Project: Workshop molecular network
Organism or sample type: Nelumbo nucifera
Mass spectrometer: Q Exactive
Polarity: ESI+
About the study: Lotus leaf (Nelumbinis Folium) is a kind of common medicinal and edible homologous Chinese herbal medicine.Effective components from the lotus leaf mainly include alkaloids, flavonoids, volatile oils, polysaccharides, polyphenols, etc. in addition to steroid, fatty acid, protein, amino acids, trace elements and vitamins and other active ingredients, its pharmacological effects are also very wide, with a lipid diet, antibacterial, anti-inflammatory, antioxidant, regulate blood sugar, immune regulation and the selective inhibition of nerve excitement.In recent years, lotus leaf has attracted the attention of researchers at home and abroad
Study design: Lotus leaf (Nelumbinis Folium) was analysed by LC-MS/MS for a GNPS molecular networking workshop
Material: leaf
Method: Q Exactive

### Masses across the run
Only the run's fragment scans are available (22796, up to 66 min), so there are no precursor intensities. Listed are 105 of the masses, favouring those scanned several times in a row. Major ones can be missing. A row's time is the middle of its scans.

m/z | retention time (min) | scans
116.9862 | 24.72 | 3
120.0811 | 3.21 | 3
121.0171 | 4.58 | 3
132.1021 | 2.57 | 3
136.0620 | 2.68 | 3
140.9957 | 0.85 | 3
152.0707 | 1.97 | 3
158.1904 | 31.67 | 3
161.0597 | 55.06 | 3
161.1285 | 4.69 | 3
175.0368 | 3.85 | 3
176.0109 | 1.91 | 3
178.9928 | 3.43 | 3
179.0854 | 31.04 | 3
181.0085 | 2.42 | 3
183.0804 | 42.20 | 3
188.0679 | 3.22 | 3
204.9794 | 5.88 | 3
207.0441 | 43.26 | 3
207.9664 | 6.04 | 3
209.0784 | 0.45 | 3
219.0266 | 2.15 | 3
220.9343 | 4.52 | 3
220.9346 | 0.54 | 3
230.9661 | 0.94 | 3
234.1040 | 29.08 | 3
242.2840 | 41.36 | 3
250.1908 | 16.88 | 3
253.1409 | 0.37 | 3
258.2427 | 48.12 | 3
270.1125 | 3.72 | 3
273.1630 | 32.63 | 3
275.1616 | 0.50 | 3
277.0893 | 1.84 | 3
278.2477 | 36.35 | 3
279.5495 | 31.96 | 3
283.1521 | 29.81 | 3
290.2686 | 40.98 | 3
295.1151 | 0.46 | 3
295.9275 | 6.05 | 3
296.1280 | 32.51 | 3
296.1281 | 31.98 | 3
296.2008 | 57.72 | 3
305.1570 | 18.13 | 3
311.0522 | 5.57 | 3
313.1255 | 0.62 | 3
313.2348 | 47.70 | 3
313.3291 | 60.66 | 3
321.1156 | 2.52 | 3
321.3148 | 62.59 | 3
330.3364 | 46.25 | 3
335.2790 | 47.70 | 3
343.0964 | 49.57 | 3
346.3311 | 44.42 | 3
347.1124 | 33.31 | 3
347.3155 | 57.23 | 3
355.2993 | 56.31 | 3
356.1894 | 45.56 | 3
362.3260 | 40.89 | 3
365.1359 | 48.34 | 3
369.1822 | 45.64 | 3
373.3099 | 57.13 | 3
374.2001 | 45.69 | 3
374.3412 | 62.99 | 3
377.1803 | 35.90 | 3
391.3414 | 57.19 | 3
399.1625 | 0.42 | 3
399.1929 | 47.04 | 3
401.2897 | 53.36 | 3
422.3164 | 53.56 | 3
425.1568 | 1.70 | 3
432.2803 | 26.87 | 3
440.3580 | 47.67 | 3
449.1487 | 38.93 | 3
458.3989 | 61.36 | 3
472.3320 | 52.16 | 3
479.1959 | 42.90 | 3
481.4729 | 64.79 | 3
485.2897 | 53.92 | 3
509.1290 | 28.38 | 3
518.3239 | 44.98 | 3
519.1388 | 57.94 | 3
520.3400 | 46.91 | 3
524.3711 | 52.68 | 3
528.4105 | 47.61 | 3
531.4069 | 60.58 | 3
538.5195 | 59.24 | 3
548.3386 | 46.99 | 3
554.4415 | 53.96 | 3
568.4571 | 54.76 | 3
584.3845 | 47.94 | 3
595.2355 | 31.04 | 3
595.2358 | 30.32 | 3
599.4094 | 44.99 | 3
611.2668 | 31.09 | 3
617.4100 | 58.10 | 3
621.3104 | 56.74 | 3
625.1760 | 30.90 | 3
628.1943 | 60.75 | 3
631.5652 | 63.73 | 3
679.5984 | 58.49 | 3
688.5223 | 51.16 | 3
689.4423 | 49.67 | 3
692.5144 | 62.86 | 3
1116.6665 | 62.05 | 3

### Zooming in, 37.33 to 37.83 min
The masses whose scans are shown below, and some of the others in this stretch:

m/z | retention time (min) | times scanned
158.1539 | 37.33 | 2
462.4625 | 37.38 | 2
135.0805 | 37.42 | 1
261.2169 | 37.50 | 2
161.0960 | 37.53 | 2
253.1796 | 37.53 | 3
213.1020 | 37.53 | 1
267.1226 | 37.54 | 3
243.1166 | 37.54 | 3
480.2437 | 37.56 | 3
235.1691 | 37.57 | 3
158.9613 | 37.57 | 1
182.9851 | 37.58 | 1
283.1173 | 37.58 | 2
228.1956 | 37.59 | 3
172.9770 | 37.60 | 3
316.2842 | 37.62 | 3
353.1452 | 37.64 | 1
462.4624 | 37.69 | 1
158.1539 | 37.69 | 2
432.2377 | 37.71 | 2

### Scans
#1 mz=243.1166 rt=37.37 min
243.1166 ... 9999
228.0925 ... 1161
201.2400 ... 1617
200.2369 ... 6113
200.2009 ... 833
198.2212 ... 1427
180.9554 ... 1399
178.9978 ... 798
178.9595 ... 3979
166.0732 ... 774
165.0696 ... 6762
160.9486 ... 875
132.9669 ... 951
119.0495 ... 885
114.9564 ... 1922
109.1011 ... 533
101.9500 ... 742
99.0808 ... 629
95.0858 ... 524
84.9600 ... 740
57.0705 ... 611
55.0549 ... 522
Tentative composition C19H15+. The call may need more than this one scan.

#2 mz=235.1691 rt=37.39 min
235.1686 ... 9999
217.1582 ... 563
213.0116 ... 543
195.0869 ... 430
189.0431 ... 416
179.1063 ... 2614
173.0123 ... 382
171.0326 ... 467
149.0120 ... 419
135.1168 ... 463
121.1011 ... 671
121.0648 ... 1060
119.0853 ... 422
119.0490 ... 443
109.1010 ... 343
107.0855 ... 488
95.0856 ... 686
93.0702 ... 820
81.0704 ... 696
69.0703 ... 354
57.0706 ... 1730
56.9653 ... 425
C15H23O2+; most likely C15H22O2 as [M+H]+. No structure assigned. Confidence 0.85.
Possible structures for C15H22O2 [M+H]+ (probability): 3,5-Ditert-butyl-4-hydroxybenzaldehyde, CC(C)(C)c1cc(C=O)cc(C(C)(C)C)c1O, p=8%; 3,5-Di-tert-butylsalicylaldehyde, CC(C)(C)c1cc(C=O)c(O)c(C(C)(C)C)c1, p=5%; something else, p=87%
Annotated peaks: 235.1686 C15H23O2+ (precursor); 217.1582 C15H21O+ loss of H2O; 179.1063 C11H15O2+ loss of C4H8; 135.1168 C10H15+; 121.1011 C9H13+; 121.0648 C8H9O+; 119.0853 C9H11+; 119.0490 C8H7O+; 109.1010 C8H13+; 107.0855 C8H11+; 95.0856 C7H11+; 93.0702 C7H9+; 81.0704 C6H9+; 69.0703 C5H9+; 57.0706 C4H9+

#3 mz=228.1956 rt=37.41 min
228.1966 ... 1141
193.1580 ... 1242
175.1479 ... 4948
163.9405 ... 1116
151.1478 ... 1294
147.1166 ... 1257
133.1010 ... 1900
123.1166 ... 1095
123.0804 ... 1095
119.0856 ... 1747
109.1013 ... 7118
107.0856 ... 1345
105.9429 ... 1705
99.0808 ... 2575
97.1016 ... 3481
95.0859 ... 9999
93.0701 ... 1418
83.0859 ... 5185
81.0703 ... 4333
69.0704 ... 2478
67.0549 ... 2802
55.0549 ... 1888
The ion is C13H26NO2+. Confidence 1.00.
Annotated peaks: 228.1966 C13H26NO2+ (precursor); 193.1580 C13H21O+ loss of H2O + NH3; 175.1479 C13H19+ loss of 2 H2O + NH3; 151.1478 C11H19+ loss of C2H7NO2; 147.1166 C11H15+; 133.1010 C10H13+; 123.1166 C9H15+; 123.0804 C8H11O+; 119.0856 C9H11+; 109.1013 C8H13+; 107.0856 C8H11+; 99.0808 C6H11O+; 97.1016 C7H13+; 95.0859 C7H11+; 93.0701 C7H9+; 83.0859 C6H11+; 81.0703 C6H9+; 69.0704 C5H9+; 67.0549 C5H7+; 55.0549 C4H7+

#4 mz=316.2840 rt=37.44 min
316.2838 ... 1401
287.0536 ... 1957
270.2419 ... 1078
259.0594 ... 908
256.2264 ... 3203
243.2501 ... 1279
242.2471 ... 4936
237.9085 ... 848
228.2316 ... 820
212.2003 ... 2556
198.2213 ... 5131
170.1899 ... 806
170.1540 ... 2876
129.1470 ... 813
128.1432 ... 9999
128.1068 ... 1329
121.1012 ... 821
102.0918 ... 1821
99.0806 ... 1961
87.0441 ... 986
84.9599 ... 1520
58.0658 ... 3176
The ion is C18H38NO3+. Confidence 0.98.
Annotated peaks: 316.2838 C18H38NO3+ (precursor); 256.2264 C15H30NO2+ loss of C3H8O; 242.2471 C15H32NO+ loss of C3H6O2; 228.2316 C14H30NO+ loss of C4H8O2; 212.2003 C13H26NO+; 198.2213 C13H28N+; 170.1899 C11H24N+; 170.1540 C10H20NO+; 128.1432 C8H18N+; 128.1068 C7H14NO+; 121.1012 C9H13+; 102.0918 C5H12NO+; 99.0806 C6H11O+; 87.0441 C4H7O2+; 58.0658 C3H8N+

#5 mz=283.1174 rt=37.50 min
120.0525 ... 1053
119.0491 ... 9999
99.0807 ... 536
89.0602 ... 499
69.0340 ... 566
C14H19O6+; most likely C14H18O6 as [M+H]+. No structure assigned. Confidence 1.00.
Annotated peaks: 119.0491 C8H7O+; 99.0807 C6H11O+; 89.0602 C4H9O2+; 69.0340 C4H5O+

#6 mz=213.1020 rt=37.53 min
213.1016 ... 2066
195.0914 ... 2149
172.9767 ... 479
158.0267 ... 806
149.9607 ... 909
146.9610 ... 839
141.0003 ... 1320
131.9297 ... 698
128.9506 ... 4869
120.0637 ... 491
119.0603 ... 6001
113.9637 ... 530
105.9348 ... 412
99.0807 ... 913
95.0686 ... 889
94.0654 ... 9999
Likely 1,3-Diphenylurea, O=C(Nc1ccccc1)Nc1ccccc1 (C13H12N2O, [M+H]+). Confidence 0.73. Likely class: Benzene and substituted derivatives.
Possible structures for C13H12N2O [M+H]+ (probability): 1,3-Diphenylurea, O=C(Nc1ccccc1)Nc1ccccc1, p=73%; something else, p=27%
Annotated peaks: 213.1016 C13H13N2O+ (precursor); 195.0914 C13H11N2+ loss of H2O; 119.0603 C7H7N2+ loss of C6H6O; 94.0654 C6H8N+ (*Nc1ccccc1)

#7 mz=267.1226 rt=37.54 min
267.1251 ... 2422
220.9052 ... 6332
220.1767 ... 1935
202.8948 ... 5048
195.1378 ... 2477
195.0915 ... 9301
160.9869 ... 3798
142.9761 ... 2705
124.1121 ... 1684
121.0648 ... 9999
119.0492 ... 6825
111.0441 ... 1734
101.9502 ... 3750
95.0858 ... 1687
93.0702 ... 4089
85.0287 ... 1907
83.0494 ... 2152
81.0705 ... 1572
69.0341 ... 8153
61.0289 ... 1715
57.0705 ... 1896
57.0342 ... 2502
C14H19O5+; most likely C14H18O5 as [M+H]+. No structure assigned. Confidence 0.81.
Annotated peaks: 267.1251 C14H19O5+ (precursor); 195.1378 C12H19O2+ loss of C2O3; 121.0648 C8H9O+; 119.0492 C8H7O+; 111.0441 C6H7O2+; 95.0858 C7H11+; 93.0702 C7H9+; 85.0287 C4H5O2+; 83.0494 C5H7O+; 81.0705 C6H9+; 69.0341 C4H5O+; 61.0289 C2H5O2+; 57.0705 C4H9+; 57.0342 C3H5O+

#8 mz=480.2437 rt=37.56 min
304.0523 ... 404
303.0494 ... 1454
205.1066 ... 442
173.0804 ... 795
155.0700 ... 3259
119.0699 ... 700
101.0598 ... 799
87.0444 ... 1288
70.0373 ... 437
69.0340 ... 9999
C21H38NO11+; most likely C21H34O11 as [M+NH4]+. No structure assigned. Confidence 0.97.
Possible structures for C21H34O11 [M+NH4]+ (probability): COC(=O)CC(C)OC(=O)CC(C)OC(=O)CC(C)OC(=O)CC(C)OC(=O)CC(C)O (in silico), p=20%; something else, p=80%
Annotated peaks: 205.1066 C9H17O5+; 173.0804 C8H13O4+; 155.0700 C8H11O3+; 119.0699 C5H11O3+; 101.0598 C5H9O2+; 87.0444 C4H7O2+; 69.0340 C4H5O+

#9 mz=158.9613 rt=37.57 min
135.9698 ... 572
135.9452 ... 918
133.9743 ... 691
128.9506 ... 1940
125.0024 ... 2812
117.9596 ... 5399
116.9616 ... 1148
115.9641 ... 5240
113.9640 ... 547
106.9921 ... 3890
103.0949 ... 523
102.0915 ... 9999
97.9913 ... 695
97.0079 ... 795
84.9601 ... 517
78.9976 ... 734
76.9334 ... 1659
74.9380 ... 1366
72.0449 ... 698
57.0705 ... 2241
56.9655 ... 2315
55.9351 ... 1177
Reads as salt cluster ion. Confidence 0.80.

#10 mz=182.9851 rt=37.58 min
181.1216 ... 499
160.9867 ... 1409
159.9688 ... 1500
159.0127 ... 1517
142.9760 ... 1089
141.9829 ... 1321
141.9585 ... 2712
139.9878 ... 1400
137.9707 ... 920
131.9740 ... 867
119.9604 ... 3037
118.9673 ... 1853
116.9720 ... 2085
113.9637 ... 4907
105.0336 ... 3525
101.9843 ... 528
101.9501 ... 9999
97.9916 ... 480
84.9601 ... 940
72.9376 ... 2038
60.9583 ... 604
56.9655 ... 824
Reads as inorganic or metal-containing ion. Confidence 0.80.

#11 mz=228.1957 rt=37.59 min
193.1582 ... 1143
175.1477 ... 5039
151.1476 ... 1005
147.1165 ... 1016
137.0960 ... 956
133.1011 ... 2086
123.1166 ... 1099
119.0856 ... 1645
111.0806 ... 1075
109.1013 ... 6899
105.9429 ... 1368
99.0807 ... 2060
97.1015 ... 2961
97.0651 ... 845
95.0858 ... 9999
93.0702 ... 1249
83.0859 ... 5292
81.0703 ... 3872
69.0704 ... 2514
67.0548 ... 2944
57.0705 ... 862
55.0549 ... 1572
The ion is C13H26NO2+. Confidence 1.00. Likely class: Fatty Acyls.
Annotated peaks: 193.1582 C13H21O+ loss of H2O + NH3; 175.1477 C13H19+ loss of 2 H2O + NH3; 151.1476 C11H19+ loss of C2H7NO2; 147.1165 C11H15+; 133.1011 C10H13+; 123.1166 C9H15+; 119.0856 C9H11+; 111.0806 C7H11O+; 109.1013 C8H13+; 99.0807 C6H11O+; 97.1015 C7H13+; 97.0651 C6H9O+; 95.0858 C7H11+; 93.0702 C7H9+; 83.0859 C6H11+; 81.0703 C6H9+; 69.0704 C5H9+; 67.0548 C5H7+; 57.0705 C4H9+; 55.0549 C4H7+

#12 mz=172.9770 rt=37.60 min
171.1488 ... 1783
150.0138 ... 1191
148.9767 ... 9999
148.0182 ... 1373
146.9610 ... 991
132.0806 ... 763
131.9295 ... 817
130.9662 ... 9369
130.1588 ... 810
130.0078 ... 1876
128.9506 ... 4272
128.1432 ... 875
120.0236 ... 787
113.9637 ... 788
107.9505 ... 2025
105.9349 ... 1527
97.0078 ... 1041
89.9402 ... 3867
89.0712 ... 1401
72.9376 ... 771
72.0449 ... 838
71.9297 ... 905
Reads as inorganic or metal-containing ion. Confidence 0.80.

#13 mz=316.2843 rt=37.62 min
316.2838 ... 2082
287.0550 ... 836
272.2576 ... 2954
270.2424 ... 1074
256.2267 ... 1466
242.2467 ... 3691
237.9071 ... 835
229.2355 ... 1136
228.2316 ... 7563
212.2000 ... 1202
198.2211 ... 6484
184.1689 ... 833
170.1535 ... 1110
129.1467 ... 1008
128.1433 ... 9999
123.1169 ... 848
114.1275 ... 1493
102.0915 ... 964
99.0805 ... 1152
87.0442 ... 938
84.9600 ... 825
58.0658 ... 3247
The ion is C18H38NO3+. Confidence 0.98.
Annotated peaks: 316.2838 C18H38NO3+ (precursor); 270.2424 C16H32NO2+ loss of C2H6O; 256.2267 C15H30NO2+ loss of C3H8O; 228.2316 C14H30NO+ loss of C4H8O2; 198.2211 C13H28N+; 184.1689 C11H22NO+; 170.1535 C10H20NO+; 128.1433 C8H18N+; 123.1169 C9H15+; 114.1275 C7H16N+; 102.0915 C5H12NO+; 99.0805 C6H11O+; 87.0442 C4H7O2+; 58.0658 C3H8N+

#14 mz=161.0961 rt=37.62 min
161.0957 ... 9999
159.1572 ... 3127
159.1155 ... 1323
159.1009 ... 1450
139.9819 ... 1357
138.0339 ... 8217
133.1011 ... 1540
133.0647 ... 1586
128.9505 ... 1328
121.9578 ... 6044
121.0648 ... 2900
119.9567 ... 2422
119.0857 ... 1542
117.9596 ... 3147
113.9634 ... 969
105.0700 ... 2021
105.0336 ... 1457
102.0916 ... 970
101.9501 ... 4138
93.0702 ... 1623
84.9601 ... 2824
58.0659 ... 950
Tentative composition C11H13O+. Possibly formed in the source. Some main peaks are unassigned, so the spectrum may be mixed.

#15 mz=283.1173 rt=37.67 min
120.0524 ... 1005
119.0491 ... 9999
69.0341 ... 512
C14H19O6+; most likely C14H18O6 as [M+H]+. No structure assigned. Confidence 0.99.
Annotated peaks: 119.0491 C8H7O+; 69.0341 C4H5O+

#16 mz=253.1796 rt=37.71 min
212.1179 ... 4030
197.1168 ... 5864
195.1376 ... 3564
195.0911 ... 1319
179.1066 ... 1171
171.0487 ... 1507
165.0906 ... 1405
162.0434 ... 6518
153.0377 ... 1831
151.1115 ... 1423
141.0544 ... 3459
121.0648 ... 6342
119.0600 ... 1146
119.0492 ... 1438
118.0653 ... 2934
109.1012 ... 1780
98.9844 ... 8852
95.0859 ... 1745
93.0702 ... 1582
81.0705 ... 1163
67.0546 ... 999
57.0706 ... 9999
C15H25O3+; most likely C15H24O3 as [M+H]+. No structure assigned. Confidence 0.91.
Annotated peaks: 197.1168 C11H17O3+ loss of C4H8; 195.1376 C12H19O2+ loss of C3H6O; 179.1066 C11H15O2+ loss of C4H10O; 165.0906 C10H13O2+ loss of C5H12O; 151.1115 C10H15O+; 141.0544 C7H9O3+; 121.0648 C8H9O+; 119.0492 C8H7O+; 109.1012 C8H13+; 95.0859 C7H11+; 93.0702 C7H9+; 81.0705 C6H9+; 67.0546 C5H7+; 57.0706 C4H9+

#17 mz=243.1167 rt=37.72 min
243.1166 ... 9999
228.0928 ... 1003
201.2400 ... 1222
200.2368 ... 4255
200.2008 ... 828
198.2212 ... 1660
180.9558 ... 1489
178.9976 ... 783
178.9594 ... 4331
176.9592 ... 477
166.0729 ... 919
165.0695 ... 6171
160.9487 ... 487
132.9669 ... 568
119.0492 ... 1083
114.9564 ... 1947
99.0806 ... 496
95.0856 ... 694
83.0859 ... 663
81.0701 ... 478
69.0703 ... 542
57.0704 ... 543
Tentative composition C19H15+. The call may need more than this one scan.

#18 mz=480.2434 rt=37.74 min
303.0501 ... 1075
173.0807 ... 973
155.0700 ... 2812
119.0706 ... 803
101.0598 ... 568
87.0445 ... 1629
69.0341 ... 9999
C21H38NO11+; most likely C21H34O11 as [M+NH4]+. No structure assigned. Confidence 0.97.
Possible structures for C21H34O11 [M+NH4]+ (probability): COC(=O)CC(C)OC(=O)CC(C)OC(=O)CC(C)OC(=O)CC(C)OC(=O)CC(C)O (in silico), p=20%; something else, p=80%
Annotated peaks: 173.0807 C8H13O4+; 155.0700 C8H11O3+; 119.0706 C5H11O3+; 101.0598 C5H9O2+; 87.0445 C4H7O2+; 69.0341 C4H5O+

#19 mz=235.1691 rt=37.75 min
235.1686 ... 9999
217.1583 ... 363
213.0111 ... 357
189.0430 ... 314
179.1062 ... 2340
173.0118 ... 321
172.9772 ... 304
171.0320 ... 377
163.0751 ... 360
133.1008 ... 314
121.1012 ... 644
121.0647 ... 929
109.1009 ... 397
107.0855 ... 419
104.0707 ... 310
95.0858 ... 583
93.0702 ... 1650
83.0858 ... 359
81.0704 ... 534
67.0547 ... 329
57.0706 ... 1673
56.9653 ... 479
C15H23O2+; most likely C15H22O2 as [M+H]+. No structure assigned. Confidence 1.00.
Possible structures for C15H22O2 [M+H]+ (probability): 3,5-Ditert-butyl-4-hydroxybenzaldehyde, CC(C)(C)c1cc(C=O)cc(C(C)(C)C)c1O, p=27%; 3,5-Di-tert-butylsalicylaldehyde, CC(C)(C)c1cc(C=O)c(O)c(C(C)(C)C)c1, p=8%; 3,5-Di-tert-butylbenzoic acid, CC(C)(C)c1cc(C(=O)O)cc(C(C)(C)C)c1, p=3%; something else, p=62%
Annotated peaks: 235.1686 C15H23O2+ (precursor); 217.1583 C15H21O+ loss of H2O; 179.1062 C11H15O2+ loss of C4H8; 163.0751 C10H11O2+ loss of C5H12; 133.1008 C10H13+; 121.1012 C9H13+; 121.0647 C8H9O+; 109.1009 C8H13+; 107.0855 C8H11+; 95.0858 C7H11+; 93.0702 C7H9+; 83.0858 C6H11+; 81.0704 C6H9+; 67.0547 C5H7+; 57.0706 C4H9+

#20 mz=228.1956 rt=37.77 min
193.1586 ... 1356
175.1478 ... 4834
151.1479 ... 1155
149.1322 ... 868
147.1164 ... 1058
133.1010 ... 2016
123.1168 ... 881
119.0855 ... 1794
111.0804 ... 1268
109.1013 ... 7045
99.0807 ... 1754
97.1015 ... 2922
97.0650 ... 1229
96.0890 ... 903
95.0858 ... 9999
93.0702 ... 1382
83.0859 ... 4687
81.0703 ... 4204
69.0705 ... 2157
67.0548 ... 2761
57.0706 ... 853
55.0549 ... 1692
The ion is C13H26NO2+. Confidence 1.00.
Annotated peaks: 193.1586 C13H21O+ loss of H2O + NH3; 175.1478 C13H19+ loss of 2 H2O + NH3; 151.1479 C11H19+ loss of C2H7NO2; 149.1322 C11H17+; 147.1164 C11H15+; 133.1010 C10H13+; 123.1168 C9H15+; 119.0855 C9H11+; 111.0804 C7H11O+; 109.1013 C8H13+; 99.0807 C6H11O+; 97.1015 C7H13+; 97.0650 C6H9O+; 95.0858 C7H11+; 93.0702 C7H9+; 83.0859 C6H11+; 81.0703 C6H9+; 69.0705 C5H9+; 67.0548 C5H7+; 57.0706 C4H9+; 55.0549 C4H7+

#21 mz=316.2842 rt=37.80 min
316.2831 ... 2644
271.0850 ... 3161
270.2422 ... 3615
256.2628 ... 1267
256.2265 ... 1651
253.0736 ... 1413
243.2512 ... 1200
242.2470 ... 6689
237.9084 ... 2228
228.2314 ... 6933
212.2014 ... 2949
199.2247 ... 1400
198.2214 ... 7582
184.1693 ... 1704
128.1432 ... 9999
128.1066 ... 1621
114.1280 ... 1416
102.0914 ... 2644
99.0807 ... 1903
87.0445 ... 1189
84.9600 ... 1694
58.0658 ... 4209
The ion is C18H38NO3+. Confidence 0.98.
Annotated peaks: 316.2831 C18H38NO3+ (precursor); 270.2422 C16H32NO2+ loss of C2H6O; 256.2265 C15H30NO2+ loss of C3H8O; 212.2014 C13H26NO+; 198.2214 C13H28N+; 184.1693 C11H22NO+; 128.1432 C8H18N+; 128.1066 C7H14NO+; 114.1280 C7H16N+; 102.0914 C5H12NO+; 99.0807 C6H11O+; 87.0445 C4H7O2+; 58.0658 C3H8N+

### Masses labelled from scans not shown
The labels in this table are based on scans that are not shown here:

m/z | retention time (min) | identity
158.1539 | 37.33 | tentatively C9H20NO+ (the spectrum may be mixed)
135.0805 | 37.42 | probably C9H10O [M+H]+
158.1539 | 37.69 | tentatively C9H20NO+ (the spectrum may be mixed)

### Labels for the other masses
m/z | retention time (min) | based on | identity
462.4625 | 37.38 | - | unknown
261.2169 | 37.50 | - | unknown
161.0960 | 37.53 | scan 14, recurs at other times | tentatively C11H13O+ (the spectrum may be mixed) (perhaps background, or a peak's tail)
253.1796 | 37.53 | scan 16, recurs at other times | probably C15H24O3 [M+H]+ (perhaps background, or a peak's tail)
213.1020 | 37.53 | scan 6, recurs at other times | likely 1,3-Diphenylurea, C13H12N2O [M+H]+, usually a lab contaminant (perhaps background, or a peak's tail)
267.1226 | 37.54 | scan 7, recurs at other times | probably C14H18O5 [M+H]+ (perhaps background, or a peak's tail)
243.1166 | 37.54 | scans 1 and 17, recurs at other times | tentatively C19H15+ (perhaps background, or a peak's tail)
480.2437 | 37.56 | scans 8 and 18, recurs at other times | probably C21H34O11 [M+NH4]+ (perhaps background, or a peak's tail)
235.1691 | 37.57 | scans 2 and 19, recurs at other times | probably C15H22O2 [M+H]+ (perhaps background, or a peak's tail)
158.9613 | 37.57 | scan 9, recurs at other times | probably a salt cluster ion (perhaps background, or a peak's tail)
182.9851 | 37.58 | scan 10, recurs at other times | probably an inorganic or metal-containing ion (perhaps background, or a peak's tail)
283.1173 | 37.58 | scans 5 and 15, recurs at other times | probably C14H18O6 [M+H]+ (perhaps background, or a peak's tail)
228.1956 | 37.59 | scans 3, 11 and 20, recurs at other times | C13H26NO2+ (perhaps background, or a peak's tail)
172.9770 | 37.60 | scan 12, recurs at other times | probably an inorganic or metal-containing ion (perhaps background, or a peak's tail)
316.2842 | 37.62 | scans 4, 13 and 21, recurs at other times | C18H38NO3+ (perhaps background, or a peak's tail)
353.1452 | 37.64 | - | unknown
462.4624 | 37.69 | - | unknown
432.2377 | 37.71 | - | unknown